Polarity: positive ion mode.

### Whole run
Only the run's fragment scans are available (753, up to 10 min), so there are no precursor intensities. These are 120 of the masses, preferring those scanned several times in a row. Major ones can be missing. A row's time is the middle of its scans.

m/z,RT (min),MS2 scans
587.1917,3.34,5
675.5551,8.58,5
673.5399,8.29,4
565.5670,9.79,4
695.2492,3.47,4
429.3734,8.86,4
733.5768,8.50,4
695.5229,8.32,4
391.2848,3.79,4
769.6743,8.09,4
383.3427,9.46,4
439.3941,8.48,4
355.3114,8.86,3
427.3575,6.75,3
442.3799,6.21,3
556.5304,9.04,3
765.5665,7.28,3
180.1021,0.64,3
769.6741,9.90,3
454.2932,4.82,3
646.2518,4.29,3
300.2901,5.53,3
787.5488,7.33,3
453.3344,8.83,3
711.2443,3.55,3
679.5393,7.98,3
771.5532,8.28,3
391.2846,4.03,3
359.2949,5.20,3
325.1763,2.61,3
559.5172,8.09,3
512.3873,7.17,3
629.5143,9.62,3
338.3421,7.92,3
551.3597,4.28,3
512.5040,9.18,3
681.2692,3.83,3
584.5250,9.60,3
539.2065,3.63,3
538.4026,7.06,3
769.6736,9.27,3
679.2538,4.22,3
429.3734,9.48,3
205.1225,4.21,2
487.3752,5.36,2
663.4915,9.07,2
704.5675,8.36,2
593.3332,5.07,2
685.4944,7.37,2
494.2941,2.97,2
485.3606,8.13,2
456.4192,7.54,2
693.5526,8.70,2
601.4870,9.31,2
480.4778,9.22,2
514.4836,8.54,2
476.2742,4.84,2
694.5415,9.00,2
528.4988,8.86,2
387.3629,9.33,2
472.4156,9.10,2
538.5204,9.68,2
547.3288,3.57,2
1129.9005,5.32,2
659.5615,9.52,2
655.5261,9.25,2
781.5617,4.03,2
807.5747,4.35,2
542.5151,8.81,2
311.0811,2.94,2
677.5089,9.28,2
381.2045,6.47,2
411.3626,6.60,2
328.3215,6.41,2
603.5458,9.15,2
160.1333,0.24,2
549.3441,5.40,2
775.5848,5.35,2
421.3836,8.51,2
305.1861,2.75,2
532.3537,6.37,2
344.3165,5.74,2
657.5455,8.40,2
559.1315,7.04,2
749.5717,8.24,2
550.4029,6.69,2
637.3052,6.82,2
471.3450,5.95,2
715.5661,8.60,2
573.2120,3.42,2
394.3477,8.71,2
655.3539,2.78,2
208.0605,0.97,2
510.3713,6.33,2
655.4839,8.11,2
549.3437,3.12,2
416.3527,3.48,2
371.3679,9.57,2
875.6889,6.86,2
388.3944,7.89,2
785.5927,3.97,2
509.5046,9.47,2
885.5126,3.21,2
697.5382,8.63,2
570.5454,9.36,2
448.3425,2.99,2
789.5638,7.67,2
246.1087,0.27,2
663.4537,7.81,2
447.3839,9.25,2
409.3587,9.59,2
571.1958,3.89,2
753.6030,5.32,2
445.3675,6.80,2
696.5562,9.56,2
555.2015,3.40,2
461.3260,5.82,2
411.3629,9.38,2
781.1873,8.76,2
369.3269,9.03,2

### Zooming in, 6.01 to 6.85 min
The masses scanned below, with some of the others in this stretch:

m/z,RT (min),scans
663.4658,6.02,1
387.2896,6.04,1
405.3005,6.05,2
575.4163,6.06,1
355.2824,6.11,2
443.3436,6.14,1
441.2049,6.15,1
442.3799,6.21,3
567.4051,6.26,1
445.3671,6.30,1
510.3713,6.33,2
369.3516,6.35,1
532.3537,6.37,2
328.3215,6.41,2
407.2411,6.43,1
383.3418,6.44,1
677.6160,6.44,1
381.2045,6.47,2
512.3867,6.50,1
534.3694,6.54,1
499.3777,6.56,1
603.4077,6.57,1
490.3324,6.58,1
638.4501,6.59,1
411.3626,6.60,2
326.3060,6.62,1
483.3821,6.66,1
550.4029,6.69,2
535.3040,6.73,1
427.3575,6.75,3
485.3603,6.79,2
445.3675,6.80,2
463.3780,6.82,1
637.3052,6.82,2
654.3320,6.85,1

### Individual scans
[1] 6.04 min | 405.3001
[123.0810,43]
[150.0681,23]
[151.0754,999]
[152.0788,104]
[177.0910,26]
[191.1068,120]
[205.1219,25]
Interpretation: [M+H]+ of C25H40O4; probably 11'-Carboxy-gamma-chromanol, Cc1c(O)cc2c(c1C)OC(C)(CCCC(C)CCCC(C)CCC(=O)O)CC2 or a near isomer. (p = 0.71). Likely class: Prenol lipids.
Fragment ions:
m/z 191.1068 C12H15O2+
m/z 151.0754 C9H11O2+
m/z 123.0810 C8H11O+

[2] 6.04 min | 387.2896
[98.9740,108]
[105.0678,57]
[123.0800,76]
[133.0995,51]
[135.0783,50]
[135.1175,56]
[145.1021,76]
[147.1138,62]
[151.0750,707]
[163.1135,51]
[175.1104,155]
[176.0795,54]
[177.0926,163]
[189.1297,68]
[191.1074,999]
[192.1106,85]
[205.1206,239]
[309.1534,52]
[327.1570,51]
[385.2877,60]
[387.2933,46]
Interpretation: Appears at about the same time as scan 1, and together they fit one molecule, C25H40O4, as [M+H]+ there and [M+H-H2O]+ here. So this ion is probably C25H39O3+.
Fragment ions:
m/z 191.1074 C12H15O2+
m/z 151.0750 C9H11O2+
m/z 145.1021 C11H13+
m/z 135.1175 C10H15+
m/z 123.0800 C8H11O+

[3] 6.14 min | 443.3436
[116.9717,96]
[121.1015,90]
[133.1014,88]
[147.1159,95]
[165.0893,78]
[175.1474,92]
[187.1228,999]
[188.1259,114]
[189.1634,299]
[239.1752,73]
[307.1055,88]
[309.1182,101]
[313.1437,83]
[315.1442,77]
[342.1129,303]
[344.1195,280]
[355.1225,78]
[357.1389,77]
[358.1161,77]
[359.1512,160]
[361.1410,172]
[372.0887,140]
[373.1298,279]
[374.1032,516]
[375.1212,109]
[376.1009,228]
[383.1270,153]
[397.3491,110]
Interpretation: By mass alone: 133.1014 C10H13+, 121.1015 C9H13+.

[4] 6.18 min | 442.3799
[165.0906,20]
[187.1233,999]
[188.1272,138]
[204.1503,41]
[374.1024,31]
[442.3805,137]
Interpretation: Formula candidates: C28H48N3O+, score 0.53. The first would be C28H47N3O as [M+H]+. If C28H48N3O+: assigned product ions: 204.1503 C12H18N3+, 187.1233 C12H15N2+.

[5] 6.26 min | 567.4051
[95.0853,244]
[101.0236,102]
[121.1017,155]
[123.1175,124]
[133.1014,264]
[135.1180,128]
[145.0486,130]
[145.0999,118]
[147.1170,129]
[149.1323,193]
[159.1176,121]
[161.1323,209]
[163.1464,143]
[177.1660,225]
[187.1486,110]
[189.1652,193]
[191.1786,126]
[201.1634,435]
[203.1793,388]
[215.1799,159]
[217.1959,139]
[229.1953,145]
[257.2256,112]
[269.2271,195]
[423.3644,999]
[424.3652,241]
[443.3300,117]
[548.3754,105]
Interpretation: Ion formula probably C36H55O5+. (p = 0.88).
Structure candidates for C36H56O6 [M+H-H2O]+, most likely first:
CC1=C(O)C(=O)CC(OC2CC(C)(C)CC3C4=CCC5C6(C)CCC(O)C(C)(CO)C6CCC5(C)C4(C)CCC23C)O1, p=14%
not listed, p=86%
Fragment ions:
m/z 269.2271 C20H29+
m/z 229.1953 C17H25+
m/z 217.1959 C16H25+
m/z 215.1799 C16H23+
m/z 203.1793 C15H23+
m/z 201.1634 C15H21+
m/z 187.1486 C14H19+
m/z 161.1323 C12H17+
m/z 159.1176 C12H15+
m/z 149.1323 C11H17+
m/z 147.1170 C11H15+
m/z 133.1014 C10H13+
m/z 123.1175 C9H15+
m/z 121.1017 C9H13+
m/z 101.0236 C4H5O3+
m/z 95.0853 C7H11+

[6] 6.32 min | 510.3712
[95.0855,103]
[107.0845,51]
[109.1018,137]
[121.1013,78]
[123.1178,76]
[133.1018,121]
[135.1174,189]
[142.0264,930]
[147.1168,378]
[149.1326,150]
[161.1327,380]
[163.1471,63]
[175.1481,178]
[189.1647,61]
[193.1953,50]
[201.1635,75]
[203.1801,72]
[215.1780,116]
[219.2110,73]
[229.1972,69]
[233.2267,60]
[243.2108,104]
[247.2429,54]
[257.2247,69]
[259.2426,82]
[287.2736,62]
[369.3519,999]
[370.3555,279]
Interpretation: [M+H]+ of C29H52NO4P; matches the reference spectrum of CC(C)CCCC(C)C1CCC2C3CC=C4CC(OP(=O)(O)OCCN)CCC4(C)C3CCC12C.
Fragment ions:
m/z 369.3519 C27H45+ from *C1CCC2(C)C(=CCC3C2CCC2(C)C(C(C)CCCC(C)C)CCC32)C1
m/z 287.2736 C21H35+
m/z 259.2426 C19H31+
m/z 247.2429 C18H31+
m/z 243.2108 C18H27+
m/z 233.2267 C17H29+
m/z 219.2110 C16H27+
m/z 203.1801 C15H23+
m/z 201.1635 C15H21+
m/z 189.1647 C14H21+
m/z 175.1481 C13H19+
m/z 161.1327 C12H17+
m/z 149.1326 C11H17+
m/z 147.1168 C11H15+
m/z 142.0264 C2H9NO4P+
m/z 135.1174 C10H15+
m/z 133.1018 C10H13+
m/z 123.1178 C9H15+
m/z 121.1013 C9H13+
m/z 109.1018 C8H13+
m/z 95.0855 C7H11+

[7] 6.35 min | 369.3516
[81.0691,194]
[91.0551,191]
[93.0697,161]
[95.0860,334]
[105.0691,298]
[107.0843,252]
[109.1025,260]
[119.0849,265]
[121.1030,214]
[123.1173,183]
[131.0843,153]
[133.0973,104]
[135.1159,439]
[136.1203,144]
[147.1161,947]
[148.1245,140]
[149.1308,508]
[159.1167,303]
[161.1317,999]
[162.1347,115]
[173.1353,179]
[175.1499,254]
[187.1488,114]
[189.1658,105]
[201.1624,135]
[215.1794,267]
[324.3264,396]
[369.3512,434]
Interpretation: Ion formula probably C27H45+. This scan alone may not settle the call. (p = 0.85).
Fragment ions:
m/z 369.3512 C27H45+ (precursor)
m/z 215.1794 C16H23+
m/z 187.1488 C14H19+
m/z 161.1317 C12H17+
m/z 159.1167 C12H15+
m/z 148.1245 C11H16+•
m/z 147.1161 C11H15+
m/z 123.1173 C9H15+
m/z 119.0849 C9H11+
m/z 105.0691 C8H9+
m/z 95.0860 C7H11+
m/z 93.0697 C7H9+
m/z 91.0551 C7H7+
m/z 81.0691 C6H9+

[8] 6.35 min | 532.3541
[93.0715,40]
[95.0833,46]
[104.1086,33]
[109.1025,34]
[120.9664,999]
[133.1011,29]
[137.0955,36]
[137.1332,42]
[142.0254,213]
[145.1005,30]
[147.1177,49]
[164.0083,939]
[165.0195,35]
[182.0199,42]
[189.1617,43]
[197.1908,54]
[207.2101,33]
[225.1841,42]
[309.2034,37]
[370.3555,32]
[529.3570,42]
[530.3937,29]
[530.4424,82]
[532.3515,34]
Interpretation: Elutes with scan 6, and together they fit one molecule, C29H52NO4P, as [M+H]+ there and [M+Na]+ here. That would make the ion C29H52NNaO4P+.

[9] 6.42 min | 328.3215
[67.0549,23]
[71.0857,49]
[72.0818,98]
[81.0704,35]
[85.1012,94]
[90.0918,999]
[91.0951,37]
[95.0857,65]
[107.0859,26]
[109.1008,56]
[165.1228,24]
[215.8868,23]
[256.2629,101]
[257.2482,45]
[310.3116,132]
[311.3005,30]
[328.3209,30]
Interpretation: C20H42NO2+; most likely C20H41NO2 as [M+H]+. No structure assigned. (p = 0.94).
Fragment ions:
m/z 328.3209 C20H42NO2+ (precursor)
m/z 310.3116 C20H40NO+
m/z 257.2482 C16H33O2+
m/z 256.2629 C16H34NO+
m/z 109.1008 C8H13+
m/z 95.0857 C7H11+
m/z 90.0918 C4H12NO+
m/z 85.1012 C6H13+
m/z 72.0818 C4H10N+
m/z 71.0857 C5H11+

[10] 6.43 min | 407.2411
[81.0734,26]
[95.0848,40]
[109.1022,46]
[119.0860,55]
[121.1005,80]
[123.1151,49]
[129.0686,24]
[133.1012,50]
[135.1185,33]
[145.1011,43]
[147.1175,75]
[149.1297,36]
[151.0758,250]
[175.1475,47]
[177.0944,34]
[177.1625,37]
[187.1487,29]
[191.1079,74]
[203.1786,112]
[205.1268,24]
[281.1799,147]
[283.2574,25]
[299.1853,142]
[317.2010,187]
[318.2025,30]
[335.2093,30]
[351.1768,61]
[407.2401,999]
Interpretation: By mass alone: 151.0758 C9H11O2+, 147.1175 C11H15+, 145.1011 C11H13+, 133.1012 C10H13+, 119.0860 C9H11+.

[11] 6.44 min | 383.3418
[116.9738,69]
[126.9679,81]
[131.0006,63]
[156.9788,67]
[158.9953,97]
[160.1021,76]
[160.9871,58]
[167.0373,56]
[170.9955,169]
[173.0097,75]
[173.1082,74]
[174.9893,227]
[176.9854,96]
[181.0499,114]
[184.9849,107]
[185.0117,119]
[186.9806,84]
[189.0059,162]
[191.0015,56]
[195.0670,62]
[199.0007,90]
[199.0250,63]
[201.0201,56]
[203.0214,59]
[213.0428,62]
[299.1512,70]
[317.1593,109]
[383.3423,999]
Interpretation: No annotation.

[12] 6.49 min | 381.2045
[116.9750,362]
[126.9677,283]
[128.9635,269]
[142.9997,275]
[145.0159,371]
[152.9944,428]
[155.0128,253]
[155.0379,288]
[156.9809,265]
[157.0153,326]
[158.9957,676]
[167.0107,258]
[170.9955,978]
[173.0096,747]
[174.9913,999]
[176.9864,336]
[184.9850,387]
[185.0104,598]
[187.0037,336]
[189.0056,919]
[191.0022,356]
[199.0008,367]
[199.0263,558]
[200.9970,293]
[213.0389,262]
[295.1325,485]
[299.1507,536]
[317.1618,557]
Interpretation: Likely metal adduct ion. (p = 0.54)

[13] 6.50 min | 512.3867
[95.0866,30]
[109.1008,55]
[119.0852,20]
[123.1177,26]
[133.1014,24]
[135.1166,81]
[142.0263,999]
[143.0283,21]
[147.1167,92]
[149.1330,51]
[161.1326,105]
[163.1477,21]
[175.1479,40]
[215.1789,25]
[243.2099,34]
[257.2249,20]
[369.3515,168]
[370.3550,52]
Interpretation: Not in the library, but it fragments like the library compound (CC(C)CCCC(C)C1CCC2C3CC=C4CC(OP(=O)(O)OCCN)CCC4(C)C3CCC12C) offset by +2.0157 = +H2. 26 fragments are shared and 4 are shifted. That gives C29H54NO4P ([M+H]+). Likely change: two more hydrogens (a reduced form). The link is tentative.
Fragment ions:
m/z 369.3515 C27H45+
m/z 215.1789 C16H23+
m/z 175.1479 C13H19+
m/z 163.1477 C12H19+
m/z 161.1326 C12H17+
m/z 149.1330 C11H17+
m/z 147.1167 C11H15+
m/z 142.0263 C2H9NO4P+
m/z 135.1166 C10H15+
m/z 133.1014 C10H13+
m/z 123.1177 C9H15+
m/z 119.0852 C9H11+
m/z 109.1008 C8H13+

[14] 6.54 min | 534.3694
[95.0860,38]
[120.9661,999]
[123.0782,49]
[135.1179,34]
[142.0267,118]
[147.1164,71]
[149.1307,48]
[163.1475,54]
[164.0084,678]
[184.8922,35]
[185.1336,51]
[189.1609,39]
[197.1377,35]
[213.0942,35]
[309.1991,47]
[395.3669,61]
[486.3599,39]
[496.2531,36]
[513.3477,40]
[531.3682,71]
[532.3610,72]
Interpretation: Appears at about the same time as scan 13, and together they fit one molecule, C29H54NO4P, as [M+H]+ there and [M+Na]+ here. The ion is then C29H54NNaO4P+.

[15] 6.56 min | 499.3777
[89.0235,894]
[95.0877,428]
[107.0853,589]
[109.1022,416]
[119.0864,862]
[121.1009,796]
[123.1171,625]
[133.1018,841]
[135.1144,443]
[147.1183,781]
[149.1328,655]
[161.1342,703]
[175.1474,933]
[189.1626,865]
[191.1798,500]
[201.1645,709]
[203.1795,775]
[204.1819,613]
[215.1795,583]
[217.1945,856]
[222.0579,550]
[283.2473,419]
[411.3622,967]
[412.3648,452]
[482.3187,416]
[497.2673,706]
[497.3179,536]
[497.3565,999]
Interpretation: Ion formula probably C32H51O4+. (p = 0.79).
Fragment ions:
m/z 411.3622 C29H47O+
m/z 217.1945 C16H25+
m/z 215.1795 C16H23+
m/z 203.1795 C15H23+
m/z 201.1645 C15H21+
m/z 191.1798 C14H23+
m/z 175.1474 C13H19+
m/z 149.1328 C11H17+
m/z 133.1018 C10H13+
m/z 123.1171 C9H15+
m/z 121.1009 C9H13+
m/z 119.0864 C9H11+
m/z 109.1022 C8H13+
m/z 107.0853 C8H11+
m/z 89.0235 C3H5O3+

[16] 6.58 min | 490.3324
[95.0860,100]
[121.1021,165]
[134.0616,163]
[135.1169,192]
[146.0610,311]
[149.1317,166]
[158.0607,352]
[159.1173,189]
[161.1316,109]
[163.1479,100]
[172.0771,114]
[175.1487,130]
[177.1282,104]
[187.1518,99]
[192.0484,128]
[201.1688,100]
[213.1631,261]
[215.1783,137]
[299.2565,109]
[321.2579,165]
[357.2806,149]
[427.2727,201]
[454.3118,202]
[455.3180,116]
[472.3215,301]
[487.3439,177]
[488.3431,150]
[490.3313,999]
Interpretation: Neutral losses: H2O to 472.3215, 2 H2O to 454.3118. By mass alone: 163.1479 C12H19+, 159.1173 C12H15+, 135.1169 C10H15+, 95.0860 C7H11+.

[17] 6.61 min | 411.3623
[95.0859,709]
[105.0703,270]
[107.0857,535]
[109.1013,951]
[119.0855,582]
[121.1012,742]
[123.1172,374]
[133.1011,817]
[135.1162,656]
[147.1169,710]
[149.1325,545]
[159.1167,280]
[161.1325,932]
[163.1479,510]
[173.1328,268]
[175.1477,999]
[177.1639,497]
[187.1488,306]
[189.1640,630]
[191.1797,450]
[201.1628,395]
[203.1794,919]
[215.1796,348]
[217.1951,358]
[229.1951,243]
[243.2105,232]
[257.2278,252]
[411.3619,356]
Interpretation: Composition C29H47O+; not identified further. (p = 1.00). Likely class: Prenol lipids.
Fragment ions:
m/z 411.3619 C29H47O+ (precursor)
m/z 243.2105 C18H27+
m/z 229.1951 C17H25+
m/z 217.1951 C16H25+
m/z 215.1796 C16H23+
m/z 203.1794 C15H23+
m/z 191.1797 C14H23+
m/z 189.1640 C14H21+
m/z 187.1488 C14H19+
m/z 177.1639 C13H21+
m/z 175.1477 C13H19+
m/z 173.1328 C13H17+
m/z 163.1479 C12H19+
m/z 161.1325 C12H17+
m/z 159.1167 C12H15+
m/z 149.1325 C11H17+
m/z 147.1169 C11H15+
m/z 135.1162 C10H15+
m/z 133.1011 C10H13+
m/z 123.1172 C9H15+
m/z 121.1012 C9H13+
m/z 119.0855 C9H11+
m/z 109.1013 C8H13+
m/z 107.0857 C8H11+
m/z 105.0703 C8H9+
m/z 95.0859 C7H11+

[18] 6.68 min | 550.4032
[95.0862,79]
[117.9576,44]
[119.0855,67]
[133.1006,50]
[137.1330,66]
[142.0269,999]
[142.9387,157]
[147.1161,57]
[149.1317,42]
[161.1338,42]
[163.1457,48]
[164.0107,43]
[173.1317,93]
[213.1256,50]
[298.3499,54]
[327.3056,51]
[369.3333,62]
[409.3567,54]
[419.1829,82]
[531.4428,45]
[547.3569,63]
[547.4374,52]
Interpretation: Ion formula probably C32H57NO4P+. (p = 0.87).
Fragment ions:
m/z 327.3056 C24H39+
m/z 213.1256 C8H22O4P+
m/z 164.0107 C4H7NO4P+
m/z 149.1317 C11H17+
m/z 147.1161 C11H15+
m/z 142.0269 C2H9NO4P+
m/z 137.1330 C10H17+
m/z 133.1006 C10H13+
m/z 119.0855 C9H11+
m/z 95.0862 C7H11+

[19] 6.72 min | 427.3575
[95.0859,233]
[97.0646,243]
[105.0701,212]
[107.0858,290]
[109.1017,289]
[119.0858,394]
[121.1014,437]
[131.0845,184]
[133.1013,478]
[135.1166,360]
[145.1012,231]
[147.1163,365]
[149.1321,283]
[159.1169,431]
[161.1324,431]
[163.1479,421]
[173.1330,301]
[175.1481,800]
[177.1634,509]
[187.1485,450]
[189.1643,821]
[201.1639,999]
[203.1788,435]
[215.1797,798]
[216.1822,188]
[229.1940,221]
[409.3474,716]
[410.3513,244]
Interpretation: Composition C29H47O2+; not identified further. (p = 1.00).
Fragment ions:
m/z 409.3474 C29H45O+
m/z 215.1797 C16H23+
m/z 203.1788 C15H23+
m/z 201.1639 C15H21+
m/z 189.1643 C14H21+
m/z 187.1485 C14H19+
m/z 177.1634 C13H21+
m/z 175.1481 C13H19+
m/z 173.1330 C13H17+
m/z 163.1479 C12H19+
m/z 161.1324 C12H17+
m/z 159.1169 C12H15+
m/z 149.1321 C11H17+
m/z 147.1163 C11H15+
m/z 145.1012 C11H13+
m/z 135.1166 C10H15+
m/z 133.1013 C10H13+
m/z 121.1014 C9H13+
m/z 119.0858 C9H11+
m/z 109.1017 C8H13+
m/z 107.0858 C8H11+
m/z 105.0701 C8H9+
m/z 97.0646 C6H9O+
m/z 95.0859 C7H11+

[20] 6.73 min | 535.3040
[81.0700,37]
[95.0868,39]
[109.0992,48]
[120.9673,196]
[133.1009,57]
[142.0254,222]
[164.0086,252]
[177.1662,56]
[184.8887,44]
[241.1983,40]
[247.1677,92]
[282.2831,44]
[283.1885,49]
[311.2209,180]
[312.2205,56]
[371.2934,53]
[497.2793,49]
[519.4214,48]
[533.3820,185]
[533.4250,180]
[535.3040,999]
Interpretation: By mass alone: 133.1009 C10H13+, 81.0700 C6H9+.

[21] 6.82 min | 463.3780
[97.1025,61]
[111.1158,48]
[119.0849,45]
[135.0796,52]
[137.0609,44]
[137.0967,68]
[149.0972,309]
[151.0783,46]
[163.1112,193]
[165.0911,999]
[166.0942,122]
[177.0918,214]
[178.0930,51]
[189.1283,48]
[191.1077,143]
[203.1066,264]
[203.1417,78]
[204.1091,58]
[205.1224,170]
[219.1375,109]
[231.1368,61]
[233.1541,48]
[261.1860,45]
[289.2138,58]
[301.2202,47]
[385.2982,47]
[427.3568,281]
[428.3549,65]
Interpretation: C29H51O4+; most likely C29H50O4 as [M+H]+. No structure assigned. (p = 0.96). Likely class: Prenol lipids.
Structure candidates for C29H50O4 [M+H]+, most likely first:
Cc1c(C)c2c(c(C)c1O)CCC(C)(CCCC(C)CCCC(C)(O)CCCC(C)(C)O)O2, p=22%
Cc1c(C)c2c(c(C)c1O)CCC(C)(CCCC(C)CC(O)CC(C)CCCC(C)(C)O)O2, p=5%
CC1=C(C)C(=O)C(CCC(C)(O)CCCC(C)CCCC(C)CCCC(C)CO)=C(C)C1=O, p=4%
not listed, p=69%
Fragment ions:
m/z 427.3568 C29H47O2+
m/z 261.1860 C17H25O2+
m/z 233.1541 C15H21O2+
m/z 219.1375 C14H19O2+
m/z 205.1224 C13H17O2+
m/z 203.1066 C13H15O2+
m/z 191.1077 C12H15O2+
m/z 189.1283 C13H17O+
m/z 177.0918 C11H13O2+
m/z 165.0911 C10H13O2+
m/z 163.1112 C11H15O+
m/z 149.0972 C10H13O+
m/z 137.0967 C9H13O+
m/z 137.0609 C8H9O2+
m/z 119.0849 C9H11+

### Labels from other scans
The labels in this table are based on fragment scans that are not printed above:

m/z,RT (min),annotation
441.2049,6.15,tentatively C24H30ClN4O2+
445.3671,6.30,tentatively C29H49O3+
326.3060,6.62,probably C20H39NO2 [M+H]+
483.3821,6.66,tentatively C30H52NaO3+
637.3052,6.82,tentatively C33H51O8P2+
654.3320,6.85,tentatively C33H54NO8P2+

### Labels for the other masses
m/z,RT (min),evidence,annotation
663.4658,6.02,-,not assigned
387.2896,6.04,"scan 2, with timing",probably [M+H-H2O]+ of the molecule that gives 405.3005 (likely 11'-Carboxy-gamma-chromanol or an isomer)
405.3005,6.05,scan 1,"likely 11'-Carboxy-gamma-chromanol or an isomer, C25H40O4 [M+H]+"
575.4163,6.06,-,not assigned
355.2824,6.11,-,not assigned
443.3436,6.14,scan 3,not assigned
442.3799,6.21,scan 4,not assigned
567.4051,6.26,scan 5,tentatively C36H55O5+
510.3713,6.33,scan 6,"putatively CC(C)CCCC(C)C1CCC2C3CC=C4CC(OP(=O)(O)OCCN)CCC4(C)C3CCC12C, C29H52NO4P [M+H]+"
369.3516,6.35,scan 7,tentatively C27H45+
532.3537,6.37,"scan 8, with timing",probably [M+Na]+ of the molecule that gives 510.3713 (C29H52NO4P)
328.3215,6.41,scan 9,probably C20H41NO2 [M+H]+
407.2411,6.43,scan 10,not assigned
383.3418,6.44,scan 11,not assigned
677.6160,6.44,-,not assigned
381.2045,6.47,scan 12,probably a metal adduct ion
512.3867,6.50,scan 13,probably C29H54NO4P [M+H]+
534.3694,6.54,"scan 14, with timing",probably [M+Na]+ of the molecule that gives 512.3867 (C29H54NO4P)
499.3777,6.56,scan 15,tentatively C32H51O4+
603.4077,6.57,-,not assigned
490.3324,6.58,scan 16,not assigned
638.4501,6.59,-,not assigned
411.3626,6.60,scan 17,C29H47O+
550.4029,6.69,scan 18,tentatively C32H57NO4P+
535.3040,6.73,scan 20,not assigned
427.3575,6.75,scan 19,C29H47O2+
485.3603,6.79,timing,probably [M+Na]+ of the molecule that gives 463.3780 (C29H50O4)
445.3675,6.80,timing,probably [M+H-H2O]+ of the molecule that gives 463.3780 (C29H50O4)
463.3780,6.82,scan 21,probably C29H50O4 [M+H]+

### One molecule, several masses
- At 6.05 min, 2 masses probably come from one molecule, likely 11'-Carboxy-gamma-chromanol or an isomer (C25H40O4): 405.3005 [M+H]+ and 387.2896 [M+H-H2O]+.
- At 6.33 min, 2 masses probably come from one molecule, putatively CC(C)CCCC(C)C1CCC2C3CC=C4CC(OP(=O)(O)OCCN)CCC4(C)C3CCC12C (C29H52NO4P): 510.3713 [M+H]+ and 532.3537 [M+Na]+.
- At 6.50 min, 2 masses probably come from one molecule, C29H54NO4P: 512.3867 [M+H]+ and 534.3694 [M+Na]+.
- At 6.82 min, 3 masses probably come from one molecule, C29H50O4: 463.3780 [M+H]+, 485.3603 [M+Na]+ and 445.3675 [M+H-H2O]+.